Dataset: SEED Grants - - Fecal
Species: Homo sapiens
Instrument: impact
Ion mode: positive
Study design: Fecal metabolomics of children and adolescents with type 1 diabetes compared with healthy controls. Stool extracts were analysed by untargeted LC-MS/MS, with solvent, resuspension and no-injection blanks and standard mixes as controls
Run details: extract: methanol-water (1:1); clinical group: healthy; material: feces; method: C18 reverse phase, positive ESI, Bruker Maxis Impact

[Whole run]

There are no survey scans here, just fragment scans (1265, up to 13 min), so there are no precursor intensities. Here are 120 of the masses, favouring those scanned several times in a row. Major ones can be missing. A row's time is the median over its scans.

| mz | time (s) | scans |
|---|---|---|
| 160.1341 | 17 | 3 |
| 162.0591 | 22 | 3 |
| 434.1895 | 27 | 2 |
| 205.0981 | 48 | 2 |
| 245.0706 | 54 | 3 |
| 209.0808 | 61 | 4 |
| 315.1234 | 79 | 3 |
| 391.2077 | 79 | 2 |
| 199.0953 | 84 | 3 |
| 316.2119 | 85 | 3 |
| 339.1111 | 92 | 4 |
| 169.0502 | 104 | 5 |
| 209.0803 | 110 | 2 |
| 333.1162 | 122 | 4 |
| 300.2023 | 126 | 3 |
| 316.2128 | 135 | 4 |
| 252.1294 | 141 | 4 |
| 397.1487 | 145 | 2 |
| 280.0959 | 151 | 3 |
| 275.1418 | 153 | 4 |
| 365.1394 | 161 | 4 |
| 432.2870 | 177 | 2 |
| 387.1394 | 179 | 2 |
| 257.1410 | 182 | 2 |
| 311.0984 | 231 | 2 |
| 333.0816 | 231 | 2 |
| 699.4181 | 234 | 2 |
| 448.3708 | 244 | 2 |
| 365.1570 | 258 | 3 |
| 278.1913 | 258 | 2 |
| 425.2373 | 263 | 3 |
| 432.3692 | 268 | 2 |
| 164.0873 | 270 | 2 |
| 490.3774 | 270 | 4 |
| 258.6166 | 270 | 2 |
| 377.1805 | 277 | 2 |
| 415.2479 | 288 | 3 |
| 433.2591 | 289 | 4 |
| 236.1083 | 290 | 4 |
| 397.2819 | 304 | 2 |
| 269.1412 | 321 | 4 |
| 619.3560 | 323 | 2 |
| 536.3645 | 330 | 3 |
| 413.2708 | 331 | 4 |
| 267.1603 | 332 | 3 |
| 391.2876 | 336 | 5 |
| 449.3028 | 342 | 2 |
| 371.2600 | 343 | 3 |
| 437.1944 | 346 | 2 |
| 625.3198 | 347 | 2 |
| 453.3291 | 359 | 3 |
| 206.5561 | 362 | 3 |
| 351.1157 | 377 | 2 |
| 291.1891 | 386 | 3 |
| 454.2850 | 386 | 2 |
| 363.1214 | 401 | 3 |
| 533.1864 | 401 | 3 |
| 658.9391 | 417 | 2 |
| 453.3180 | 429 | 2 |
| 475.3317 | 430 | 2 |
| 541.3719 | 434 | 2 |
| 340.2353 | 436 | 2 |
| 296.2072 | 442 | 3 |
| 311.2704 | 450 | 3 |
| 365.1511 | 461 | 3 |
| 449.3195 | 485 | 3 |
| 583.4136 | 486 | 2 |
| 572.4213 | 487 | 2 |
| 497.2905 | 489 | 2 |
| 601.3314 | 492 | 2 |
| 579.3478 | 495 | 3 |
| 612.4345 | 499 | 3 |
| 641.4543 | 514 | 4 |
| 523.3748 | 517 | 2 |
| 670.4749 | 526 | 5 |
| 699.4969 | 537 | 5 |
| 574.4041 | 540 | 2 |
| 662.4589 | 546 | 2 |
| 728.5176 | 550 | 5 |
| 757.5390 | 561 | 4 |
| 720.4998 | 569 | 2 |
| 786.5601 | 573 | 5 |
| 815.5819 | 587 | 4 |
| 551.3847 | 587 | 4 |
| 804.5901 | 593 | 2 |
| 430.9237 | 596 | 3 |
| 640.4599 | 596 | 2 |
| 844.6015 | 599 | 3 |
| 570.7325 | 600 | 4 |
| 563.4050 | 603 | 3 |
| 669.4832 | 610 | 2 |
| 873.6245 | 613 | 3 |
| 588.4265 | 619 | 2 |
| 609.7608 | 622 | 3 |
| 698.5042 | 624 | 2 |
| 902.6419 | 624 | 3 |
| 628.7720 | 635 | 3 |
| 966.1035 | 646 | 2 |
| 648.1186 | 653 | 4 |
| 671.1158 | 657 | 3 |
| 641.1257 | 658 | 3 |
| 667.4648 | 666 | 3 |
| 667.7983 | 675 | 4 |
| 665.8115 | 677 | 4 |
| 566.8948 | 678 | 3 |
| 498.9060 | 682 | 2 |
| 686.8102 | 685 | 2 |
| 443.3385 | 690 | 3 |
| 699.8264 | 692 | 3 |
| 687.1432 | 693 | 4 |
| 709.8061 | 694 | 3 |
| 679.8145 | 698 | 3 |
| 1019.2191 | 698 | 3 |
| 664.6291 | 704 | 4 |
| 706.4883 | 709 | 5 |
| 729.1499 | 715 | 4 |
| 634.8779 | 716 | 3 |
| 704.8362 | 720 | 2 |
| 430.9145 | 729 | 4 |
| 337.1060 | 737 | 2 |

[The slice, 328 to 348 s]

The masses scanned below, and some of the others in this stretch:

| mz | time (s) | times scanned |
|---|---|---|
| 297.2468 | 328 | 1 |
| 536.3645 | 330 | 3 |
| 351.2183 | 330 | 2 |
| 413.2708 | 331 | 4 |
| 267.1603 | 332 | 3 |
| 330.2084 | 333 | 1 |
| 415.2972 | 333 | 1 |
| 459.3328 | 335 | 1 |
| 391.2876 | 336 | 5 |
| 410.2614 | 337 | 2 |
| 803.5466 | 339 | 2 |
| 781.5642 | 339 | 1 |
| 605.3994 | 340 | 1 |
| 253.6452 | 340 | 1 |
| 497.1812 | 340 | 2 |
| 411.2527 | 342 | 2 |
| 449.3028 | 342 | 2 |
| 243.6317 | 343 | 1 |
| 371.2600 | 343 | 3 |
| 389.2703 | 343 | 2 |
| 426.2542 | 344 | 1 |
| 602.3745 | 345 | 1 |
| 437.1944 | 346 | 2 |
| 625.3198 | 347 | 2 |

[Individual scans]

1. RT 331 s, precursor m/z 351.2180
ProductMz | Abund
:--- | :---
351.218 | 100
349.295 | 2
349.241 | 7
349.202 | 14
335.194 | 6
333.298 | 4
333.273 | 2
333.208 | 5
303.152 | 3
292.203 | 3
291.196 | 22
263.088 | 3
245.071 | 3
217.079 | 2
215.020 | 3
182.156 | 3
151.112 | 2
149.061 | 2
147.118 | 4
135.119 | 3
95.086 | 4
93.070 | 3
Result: Ion formula probably C20H31O5+.

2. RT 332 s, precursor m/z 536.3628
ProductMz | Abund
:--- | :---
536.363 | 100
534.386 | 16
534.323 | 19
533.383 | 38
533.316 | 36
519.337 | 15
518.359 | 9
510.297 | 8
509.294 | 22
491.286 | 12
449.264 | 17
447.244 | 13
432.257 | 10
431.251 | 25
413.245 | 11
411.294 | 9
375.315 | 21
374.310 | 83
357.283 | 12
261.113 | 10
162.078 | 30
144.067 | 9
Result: Mass differences fit NH3 to 519.337, C6H10O5 to 374.310. No formula scored well. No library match.

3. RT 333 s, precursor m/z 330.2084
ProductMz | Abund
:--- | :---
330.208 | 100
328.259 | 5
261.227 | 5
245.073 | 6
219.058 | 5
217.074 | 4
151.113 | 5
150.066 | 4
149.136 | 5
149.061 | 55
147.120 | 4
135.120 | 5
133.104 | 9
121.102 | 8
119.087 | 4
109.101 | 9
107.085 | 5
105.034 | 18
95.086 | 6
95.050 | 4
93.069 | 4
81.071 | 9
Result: Composition C20H28NO3+; not identified further. This scan alone may not settle the call. Estimated probability 0.92.
Peaks: 330.208: precursor; 151.113: C10H15O+; 149.061: C9H9O2+; 121.102: C9H13+; 119.087: C9H11+; 109.101: C8H13+; 107.085: C8H11+; 105.034: C7H5O+; 95.086: C7H11+; 95.050: C6H7O+; 93.069: C7H9+; 81.071: C6H9+

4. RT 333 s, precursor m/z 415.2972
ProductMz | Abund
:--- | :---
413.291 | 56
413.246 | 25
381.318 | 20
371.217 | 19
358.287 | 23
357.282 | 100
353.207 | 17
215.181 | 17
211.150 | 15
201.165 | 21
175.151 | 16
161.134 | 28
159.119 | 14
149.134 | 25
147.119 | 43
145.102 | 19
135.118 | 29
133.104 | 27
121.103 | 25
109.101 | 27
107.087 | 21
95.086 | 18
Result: Low-mass fragments fit 149.134 C11H17+, 135.118 C10H15+, 121.103 C9H13+, 107.087 C8H11+. No formula scored well. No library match.

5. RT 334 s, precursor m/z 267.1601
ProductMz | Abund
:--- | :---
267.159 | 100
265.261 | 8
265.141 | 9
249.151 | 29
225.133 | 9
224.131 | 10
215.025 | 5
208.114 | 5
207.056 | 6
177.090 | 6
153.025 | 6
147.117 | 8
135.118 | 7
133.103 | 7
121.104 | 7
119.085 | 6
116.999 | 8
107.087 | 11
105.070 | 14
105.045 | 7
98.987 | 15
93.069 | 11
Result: Composition C15H23O4+; not identified further.

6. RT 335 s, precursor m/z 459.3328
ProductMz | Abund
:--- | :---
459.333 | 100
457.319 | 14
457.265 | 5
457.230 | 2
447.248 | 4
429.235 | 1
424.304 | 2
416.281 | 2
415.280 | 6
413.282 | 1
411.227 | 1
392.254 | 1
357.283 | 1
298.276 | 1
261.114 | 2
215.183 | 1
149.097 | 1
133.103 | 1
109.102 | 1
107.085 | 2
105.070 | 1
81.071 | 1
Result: Low-mass fragments fit 109.102 C8H13+, 81.071 C6H9+. No formula scored well. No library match.

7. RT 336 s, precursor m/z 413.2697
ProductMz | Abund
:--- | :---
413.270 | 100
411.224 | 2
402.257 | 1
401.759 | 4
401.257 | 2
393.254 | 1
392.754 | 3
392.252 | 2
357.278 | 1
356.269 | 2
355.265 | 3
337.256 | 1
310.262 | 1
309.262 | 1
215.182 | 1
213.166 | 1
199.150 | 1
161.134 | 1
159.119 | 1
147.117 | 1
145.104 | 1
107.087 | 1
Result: Composition C24H38NaO4+; not identified further. This scan alone may not settle the call.

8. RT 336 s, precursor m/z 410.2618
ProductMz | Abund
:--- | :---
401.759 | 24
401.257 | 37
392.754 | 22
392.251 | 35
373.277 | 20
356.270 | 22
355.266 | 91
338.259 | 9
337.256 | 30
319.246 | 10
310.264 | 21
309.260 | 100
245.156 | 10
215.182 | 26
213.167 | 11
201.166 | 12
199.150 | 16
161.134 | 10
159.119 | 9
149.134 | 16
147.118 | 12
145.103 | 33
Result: Mass differences fit H2O to 392.251. Low-mass fragments fit 149.134 C11H17+. No formula scored well. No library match.

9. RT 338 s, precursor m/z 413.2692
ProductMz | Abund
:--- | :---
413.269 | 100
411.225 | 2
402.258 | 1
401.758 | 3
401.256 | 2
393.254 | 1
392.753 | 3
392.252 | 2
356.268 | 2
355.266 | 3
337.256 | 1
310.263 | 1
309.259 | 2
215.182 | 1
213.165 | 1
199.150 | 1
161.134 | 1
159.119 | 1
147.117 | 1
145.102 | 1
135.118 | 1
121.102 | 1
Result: Likely formula C24H38O4 ([M+Na]+, ion C24H38NaO4+). Estimated probability 0.71. Likely class: Steroids and steroid derivatives. This scan alone may not settle the call.
Ranked candidates for C24H38O4 [M+Na]+: 12-Ketolithocholic acid, CC(CCC(=O)O)C1CCC2C3CCC4CC(O)CCC4(C)C3CC(=O)C12C 18%; Apocholic acid, CC(CCC(=O)O)C1CCC2=C3CCC4CC(O)CCC4(C)C3CC(O)C21C 12%; 3beta,6beta-Dihydroxychol-4-en-24-oic Acid, CC(CCC(=O)O)C1CCC2C3CC(O)C4=CC(O)CCC4(C)C3CCC12C 9%; CC(CCC(=O)O)C1CCC2C3CC(=O)C4CC(O)CCC4(C)C3CCC12C 4%; 3beta-Hydroxy-11-oxo-5beta-cholan-24-oic Acid, CC(CCC(=O)O)C1CCC2C3CCC4CC(O)CCC4(C)C3C(=O)CC12C 3%; none of these 54%
Peaks: 413.269: precursor; 355.266: C24H35O2+; 337.256: C24H33O+; 215.182: C16H23+; 213.165: C16H21+; 199.150: C15H19+; 161.134: C12H17+; 159.119: C12H15+; 147.117: C11H15+; 145.102: C11H13+; 135.118: C10H15+; 121.102: C9H13+

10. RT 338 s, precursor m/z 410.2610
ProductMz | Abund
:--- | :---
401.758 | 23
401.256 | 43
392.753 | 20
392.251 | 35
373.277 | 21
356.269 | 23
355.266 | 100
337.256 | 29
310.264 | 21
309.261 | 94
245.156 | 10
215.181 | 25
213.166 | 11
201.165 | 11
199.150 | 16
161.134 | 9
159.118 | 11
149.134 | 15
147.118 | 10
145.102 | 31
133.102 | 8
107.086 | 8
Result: Mass differences fit H2O to 392.251. Low-mass fragments fit 149.134 C11H17+, 107.086 C8H11+. No formula scored well. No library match.

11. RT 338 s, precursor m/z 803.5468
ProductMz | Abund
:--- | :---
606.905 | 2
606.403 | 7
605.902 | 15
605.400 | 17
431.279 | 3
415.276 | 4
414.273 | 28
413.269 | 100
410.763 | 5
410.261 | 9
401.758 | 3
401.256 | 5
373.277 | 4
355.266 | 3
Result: Composition C48H76NaO8+; not identified further. This scan alone may not settle the call. Estimated probability 0.94.

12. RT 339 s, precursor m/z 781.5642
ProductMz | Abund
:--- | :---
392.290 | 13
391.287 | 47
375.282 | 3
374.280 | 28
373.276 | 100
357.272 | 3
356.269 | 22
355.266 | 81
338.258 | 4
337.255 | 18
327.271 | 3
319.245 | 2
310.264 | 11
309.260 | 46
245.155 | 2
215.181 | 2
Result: Composition C48H77O8+; not identified further. Estimated probability 1.00.
Peaks: 391.287: C24H39O4+; 373.276: C24H37O3+; 355.266: C24H35O2+; 309.260: C23H33+

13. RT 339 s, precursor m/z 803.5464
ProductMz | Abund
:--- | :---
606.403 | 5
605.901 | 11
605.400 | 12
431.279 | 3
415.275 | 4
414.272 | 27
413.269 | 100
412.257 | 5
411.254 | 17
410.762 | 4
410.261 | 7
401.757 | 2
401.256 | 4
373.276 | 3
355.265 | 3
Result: Composition C48H76NaO8+; not identified further. This scan alone may not settle the call. Estimated probability 0.95.

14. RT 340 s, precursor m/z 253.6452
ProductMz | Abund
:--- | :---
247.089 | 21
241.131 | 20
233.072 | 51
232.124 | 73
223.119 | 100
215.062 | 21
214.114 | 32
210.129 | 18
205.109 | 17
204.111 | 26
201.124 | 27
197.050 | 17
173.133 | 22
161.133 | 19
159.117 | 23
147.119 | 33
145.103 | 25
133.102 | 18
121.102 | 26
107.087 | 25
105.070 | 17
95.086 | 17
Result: No formula scored well. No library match.

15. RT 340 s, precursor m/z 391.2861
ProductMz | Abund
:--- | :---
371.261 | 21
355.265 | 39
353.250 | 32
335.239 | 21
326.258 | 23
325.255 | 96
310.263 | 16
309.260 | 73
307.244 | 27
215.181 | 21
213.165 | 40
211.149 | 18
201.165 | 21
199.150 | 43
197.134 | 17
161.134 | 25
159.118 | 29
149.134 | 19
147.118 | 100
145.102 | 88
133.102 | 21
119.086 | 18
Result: Comes out with scan 9, and together they fit one molecule, C24H38O4, as [M+Na]+ there and [M+H]+ here. Level 3: C24H38O4 | [M+H]+ | 12-Ketolithocholic acid or isomer | CC(CCC(=O)O)C1CCC2C3CCC4CC(O)CCC4(C)C3CC(=O)C12C.
Peaks: 355.265: C24H35O2+ (loss of 2 H2O); 309.260: C23H33+; 215.181: C16H23+; 213.165: C16H21+; 201.165: C15H21+; 199.150: C15H19+; 161.134: C12H17+; 159.118: C12H15+; 149.134: C11H17+; 147.118: C11H15+; 145.102: C11H13+; 133.102: C10H13+; 119.086: C9H11+

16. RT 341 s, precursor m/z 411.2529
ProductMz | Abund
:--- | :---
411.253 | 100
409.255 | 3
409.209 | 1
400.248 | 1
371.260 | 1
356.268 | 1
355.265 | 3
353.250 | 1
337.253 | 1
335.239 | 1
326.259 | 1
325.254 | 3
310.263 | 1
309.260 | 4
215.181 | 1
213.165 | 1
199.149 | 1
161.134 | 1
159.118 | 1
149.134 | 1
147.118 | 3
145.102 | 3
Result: Ion formula probably C24H36NaO4+. Estimated probability 0.87.
Ranked candidates for C24H36O4 [M+Na]+: 3,12-Diketocholanic acid, CC(CCC(=O)O)C1CCC2C3CCC4CC(=O)CCC4(C)C3CC(=O)C12C 38%; 3,7-Diketocholanic acid, CC(CCC(=O)O)C1CCC2C3C(=O)CC4CC(=O)CCC4(C)C3CCC12C 9%; none of these 53%
Peaks: 411.253: precursor; 309.260: C23H33+; 215.181: C16H23+; 213.165: C16H21+; 199.149: C15H19+; 161.134: C12H17+; 159.118: C12H15+; 149.134: C11H17+; 147.118: C11H15+; 145.102: C11H13+

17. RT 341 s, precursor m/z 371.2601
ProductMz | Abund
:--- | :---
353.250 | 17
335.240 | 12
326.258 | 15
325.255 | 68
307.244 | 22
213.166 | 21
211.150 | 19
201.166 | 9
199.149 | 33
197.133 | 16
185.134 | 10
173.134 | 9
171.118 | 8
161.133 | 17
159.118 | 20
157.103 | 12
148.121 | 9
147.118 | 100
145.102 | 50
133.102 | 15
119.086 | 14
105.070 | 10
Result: Composition C24H35O3+; not identified further. This scan alone may not settle the call. Estimated probability 0.93.
Peaks: 353.250: C24H33O2+ (loss of H2O); 335.240: C24H31O+ (loss of 2 H2O); 325.255: C23H33O+ (loss of CH2O2); 307.244: C23H31+ (loss of CH2O2 + H2O); 213.166: C16H21+; 211.150: C16H19+; 201.166: C15H21+; 199.149: C15H19+; 197.133: C15H17+; 185.134: C14H17+; 173.134: C13H17+; 171.118: C13H15+; 161.133: C12H17+; 159.118: C12H15+; 157.103: C12H13+; 147.118: C11H15+; 145.102: C11H13+; 133.102: C10H13+; 119.086: C9H11+; 105.070: C8H9+

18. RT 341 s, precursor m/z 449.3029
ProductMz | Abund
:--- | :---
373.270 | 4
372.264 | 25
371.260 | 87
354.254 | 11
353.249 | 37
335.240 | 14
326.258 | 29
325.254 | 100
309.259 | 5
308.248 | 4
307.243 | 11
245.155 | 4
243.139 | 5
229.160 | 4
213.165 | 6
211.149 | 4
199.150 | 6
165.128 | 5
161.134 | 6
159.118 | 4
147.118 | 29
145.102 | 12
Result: Ranked ion formulas (unconfirmed): C30H41O3+, score 0.30; C25H41N2O5+, score 0.11. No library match.

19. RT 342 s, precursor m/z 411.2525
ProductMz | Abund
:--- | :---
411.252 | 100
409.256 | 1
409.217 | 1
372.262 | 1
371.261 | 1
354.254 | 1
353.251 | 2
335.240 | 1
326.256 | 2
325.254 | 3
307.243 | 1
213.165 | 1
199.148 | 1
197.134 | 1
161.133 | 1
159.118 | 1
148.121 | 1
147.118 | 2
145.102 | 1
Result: [M+Na]+ of C24H36O4; a weak lead is 3,12-Diketocholanic acid, CC(CCC(=O)O)C1CCC2C3CCC4CC(=O)CCC4(C)C3CC(=O)C12C or something close to it. Estimated probability 0.51.
Ranked candidates for C24H36O4 [M+Na]+: 3,12-Diketocholanic acid, CC(CCC(=O)O)C1CCC2C3CCC4CC(=O)CCC4(C)C3CC(=O)C12C 41%; 3,7-Diketocholanic acid, CC(CCC(=O)O)C1CCC2C3C(=O)CC4CC(=O)CCC4(C)C3CCC12C 5%; none of these 54%
Peaks: 411.252: precursor; 353.251: C24H33O2+; 335.240: C24H31O+; 213.165: C16H21+; 197.134: C15H17+; 161.133: C12H17+; 159.118: C12H15+; 147.118: C11H15+; 145.102: C11H13+

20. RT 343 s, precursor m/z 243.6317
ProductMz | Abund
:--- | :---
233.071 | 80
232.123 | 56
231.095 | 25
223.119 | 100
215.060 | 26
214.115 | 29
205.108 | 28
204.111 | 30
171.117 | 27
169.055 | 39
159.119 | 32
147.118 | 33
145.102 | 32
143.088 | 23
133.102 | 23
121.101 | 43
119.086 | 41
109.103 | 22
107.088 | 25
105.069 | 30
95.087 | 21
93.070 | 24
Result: No formula scored well. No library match.

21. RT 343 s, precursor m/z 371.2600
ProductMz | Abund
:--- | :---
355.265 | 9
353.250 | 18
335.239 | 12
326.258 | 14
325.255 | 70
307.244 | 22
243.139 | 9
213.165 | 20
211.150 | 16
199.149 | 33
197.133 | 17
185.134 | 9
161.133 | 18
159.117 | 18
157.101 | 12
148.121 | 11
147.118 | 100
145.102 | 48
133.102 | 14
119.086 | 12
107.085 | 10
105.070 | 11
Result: Elutes with scan 19, and together they fit one molecule, C24H36O4, as [M+Na]+ there and [M+H-H2O]+ here. The ion is then C24H35O3+.
Peaks: 353.250: C24H33O2+ (loss of H2O); 335.239: C24H31O+ (loss of 2 H2O); 325.255: C23H33O+ (loss of CH2O2); 307.244: C23H31+ (loss of CH2O2 + H2O); 243.139: C16H19O2+; 213.165: C16H21+; 211.150: C16H19+; 199.149: C15H19+; 197.133: C15H17+; 185.134: C14H17+; 161.133: C12H17+; 159.117: C12H15+; 157.101: C12H13+; 147.118: C11H15+; 145.102: C11H13+; 133.102: C10H13+; 119.086: C9H11+; 107.085: C8H11+; 105.070: C8H9+

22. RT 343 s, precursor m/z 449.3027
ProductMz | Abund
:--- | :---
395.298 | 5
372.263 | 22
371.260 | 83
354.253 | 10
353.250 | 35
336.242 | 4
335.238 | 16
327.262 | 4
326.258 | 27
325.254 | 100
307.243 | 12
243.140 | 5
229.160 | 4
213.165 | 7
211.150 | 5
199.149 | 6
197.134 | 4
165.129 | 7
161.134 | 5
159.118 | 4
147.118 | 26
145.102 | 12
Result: Ranked ion formulas (unconfirmed): C30H41O3+, score 0.28; C25H41N2O5+, score 0.11. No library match.

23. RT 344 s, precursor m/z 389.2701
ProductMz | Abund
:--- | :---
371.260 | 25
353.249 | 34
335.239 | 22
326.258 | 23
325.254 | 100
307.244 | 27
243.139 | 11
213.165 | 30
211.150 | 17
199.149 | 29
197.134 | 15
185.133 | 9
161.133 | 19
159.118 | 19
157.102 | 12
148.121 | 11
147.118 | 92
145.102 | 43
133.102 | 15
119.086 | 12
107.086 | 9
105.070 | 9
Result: Appears at about the same time as scan 19, and together they fit one molecule, C24H36O4, as [M+Na]+ there and [M+H]+ here. The ion is then C24H37O4+.
Peaks: 371.260: C24H35O3+ (loss of H2O); 353.249: C24H33O2+ (loss of 2 H2O); 335.239: C24H31O+ (loss of 3 H2O); 325.254: C23H33O+ (loss of CH2O2 + H2O); 307.244: C23H31+; 243.139: C16H19O2+; 213.165: C16H21+; 211.150: C16H19+; 199.149: C15H19+; 197.134: C15H17+; 185.133: C14H17+; 161.133: C12H17+; 159.118: C12H15+; 157.102: C12H13+; 147.118: C11H15+; 145.102: C11H13+; 133.102: C10H13+; 119.086: C9H11+; 107.086: C8H11+; 105.070: C8H9+

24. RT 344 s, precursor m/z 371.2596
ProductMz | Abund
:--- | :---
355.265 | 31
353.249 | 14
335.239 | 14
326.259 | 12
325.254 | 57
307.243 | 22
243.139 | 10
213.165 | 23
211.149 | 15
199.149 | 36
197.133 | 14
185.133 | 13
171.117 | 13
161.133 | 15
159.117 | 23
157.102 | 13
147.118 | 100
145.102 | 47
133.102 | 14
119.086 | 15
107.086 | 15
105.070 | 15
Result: Elutes with scan 19, and the two masses fit one molecule, C24H36O4, as [M+Na]+ there and [M+H-H2O]+ here. So this ion is probably C24H35O3+.
Peaks: 353.249: C24H33O2+ (loss of H2O); 335.239: C24H31O+ (loss of 2 H2O); 325.254: C23H33O+ (loss of CH2O2); 307.243: C23H31+ (loss of CH2O2 + H2O); 243.139: C16H19O2+; 213.165: C16H21+; 211.149: C16H19+; 199.149: C15H19+; 197.133: C15H17+; 185.133: C14H17+; 171.117: C13H15+; 161.133: C12H17+; 159.117: C12H15+; 157.102: C12H13+; 147.118: C11H15+; 145.102: C11H13+; 133.102: C10H13+; 119.086: C9H11+; 107.086: C8H11+; 105.070: C8H9+

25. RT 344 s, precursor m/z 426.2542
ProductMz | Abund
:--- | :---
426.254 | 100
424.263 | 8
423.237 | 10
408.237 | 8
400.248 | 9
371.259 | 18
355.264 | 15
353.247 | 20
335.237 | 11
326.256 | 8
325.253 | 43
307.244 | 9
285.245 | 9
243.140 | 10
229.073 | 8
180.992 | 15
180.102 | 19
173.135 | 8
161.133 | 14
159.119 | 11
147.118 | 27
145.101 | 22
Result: Ion formula probably C22H36NO7+. This scan alone may not settle the call.

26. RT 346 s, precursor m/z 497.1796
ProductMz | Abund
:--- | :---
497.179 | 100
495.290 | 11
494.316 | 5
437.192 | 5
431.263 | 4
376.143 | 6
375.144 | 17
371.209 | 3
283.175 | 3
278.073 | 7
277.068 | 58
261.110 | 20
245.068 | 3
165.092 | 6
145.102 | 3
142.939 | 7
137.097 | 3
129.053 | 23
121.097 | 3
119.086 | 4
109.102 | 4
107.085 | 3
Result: Likely formula C25H30O9 ([M+Na]+, ion C25H30NaO9+). This scan alone may not settle the call. Estimated probability 0.86.
Peaks: 497.179: precursor; 245.068: C10H13O7+; 165.092: C10H13O2+; 145.102: C11H13+; 137.097: C9H13O+; 119.086: C9H11+; 109.102: C8H13+; 107.085: C8H11+

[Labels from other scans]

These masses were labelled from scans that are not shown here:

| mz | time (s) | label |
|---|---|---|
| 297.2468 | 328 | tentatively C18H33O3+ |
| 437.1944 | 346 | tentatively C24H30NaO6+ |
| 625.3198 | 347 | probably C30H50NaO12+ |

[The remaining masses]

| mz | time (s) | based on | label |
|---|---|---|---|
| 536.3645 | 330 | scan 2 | unassigned |
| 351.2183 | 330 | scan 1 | tentatively C20H31O5+ |
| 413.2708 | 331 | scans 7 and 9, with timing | probably [M+Na]+ of the molecule that gives 391.2876 (tentatively 12-Ketolithocholic acid or an isomer) |
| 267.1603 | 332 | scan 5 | probably C15H23O4+ |
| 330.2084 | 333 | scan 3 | probably C20H28NO3+ |
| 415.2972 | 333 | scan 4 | unassigned |
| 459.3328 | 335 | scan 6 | unassigned |
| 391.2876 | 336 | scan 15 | tentatively 12-Ketolithocholic acid or an isomer, C24H38O4 [M+H]+ |
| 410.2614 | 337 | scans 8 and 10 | unassigned |
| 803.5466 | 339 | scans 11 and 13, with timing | probably [2M+Na]+ of the molecule that gives 391.2876 (tentatively 12-Ketolithocholic acid or an isomer) |
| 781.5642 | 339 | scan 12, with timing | probably [2M+H]+ of the molecule that gives 391.2876 (tentatively 12-Ketolithocholic acid or an isomer) |
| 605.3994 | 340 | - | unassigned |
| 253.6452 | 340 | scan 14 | unassigned |
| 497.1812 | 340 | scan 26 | probably C25H30O9 [M+Na]+ |
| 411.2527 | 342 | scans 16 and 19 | tentatively 3,12-Diketocholanic acid or an isomer, C24H36O4 [M+Na]+ |
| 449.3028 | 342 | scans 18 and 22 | unassigned |
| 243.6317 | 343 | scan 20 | unassigned |
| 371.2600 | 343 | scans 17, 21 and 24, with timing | probably [M+H-H2O]+ of the molecule that gives 411.2527 (tentatively 3,12-Diketocholanic acid or an isomer) |
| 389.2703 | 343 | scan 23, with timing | probably [M+H]+ of the molecule that gives 411.2527 (tentatively 3,12-Diketocholanic acid or an isomer) |
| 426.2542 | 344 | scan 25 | tentatively C22H36NO7+ |
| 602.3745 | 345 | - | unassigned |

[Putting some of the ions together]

- At 336 s, 4 masses probably come from one molecule, tentatively 12-Ketolithocholic acid or an isomer (C24H38O4): 391.2876 [M+H]+, 413.2708 [M+Na]+, 781.5642 [2M+H]+ and 803.5466 [2M+Na]+.
- At 342 s, 3 masses probably come from one molecule, tentatively 3,12-Diketocholanic acid or an isomer (C24H36O4): 411.2527 [M+Na]+, 389.2703 [M+H]+ and 371.2600 [M+H-H2O]+.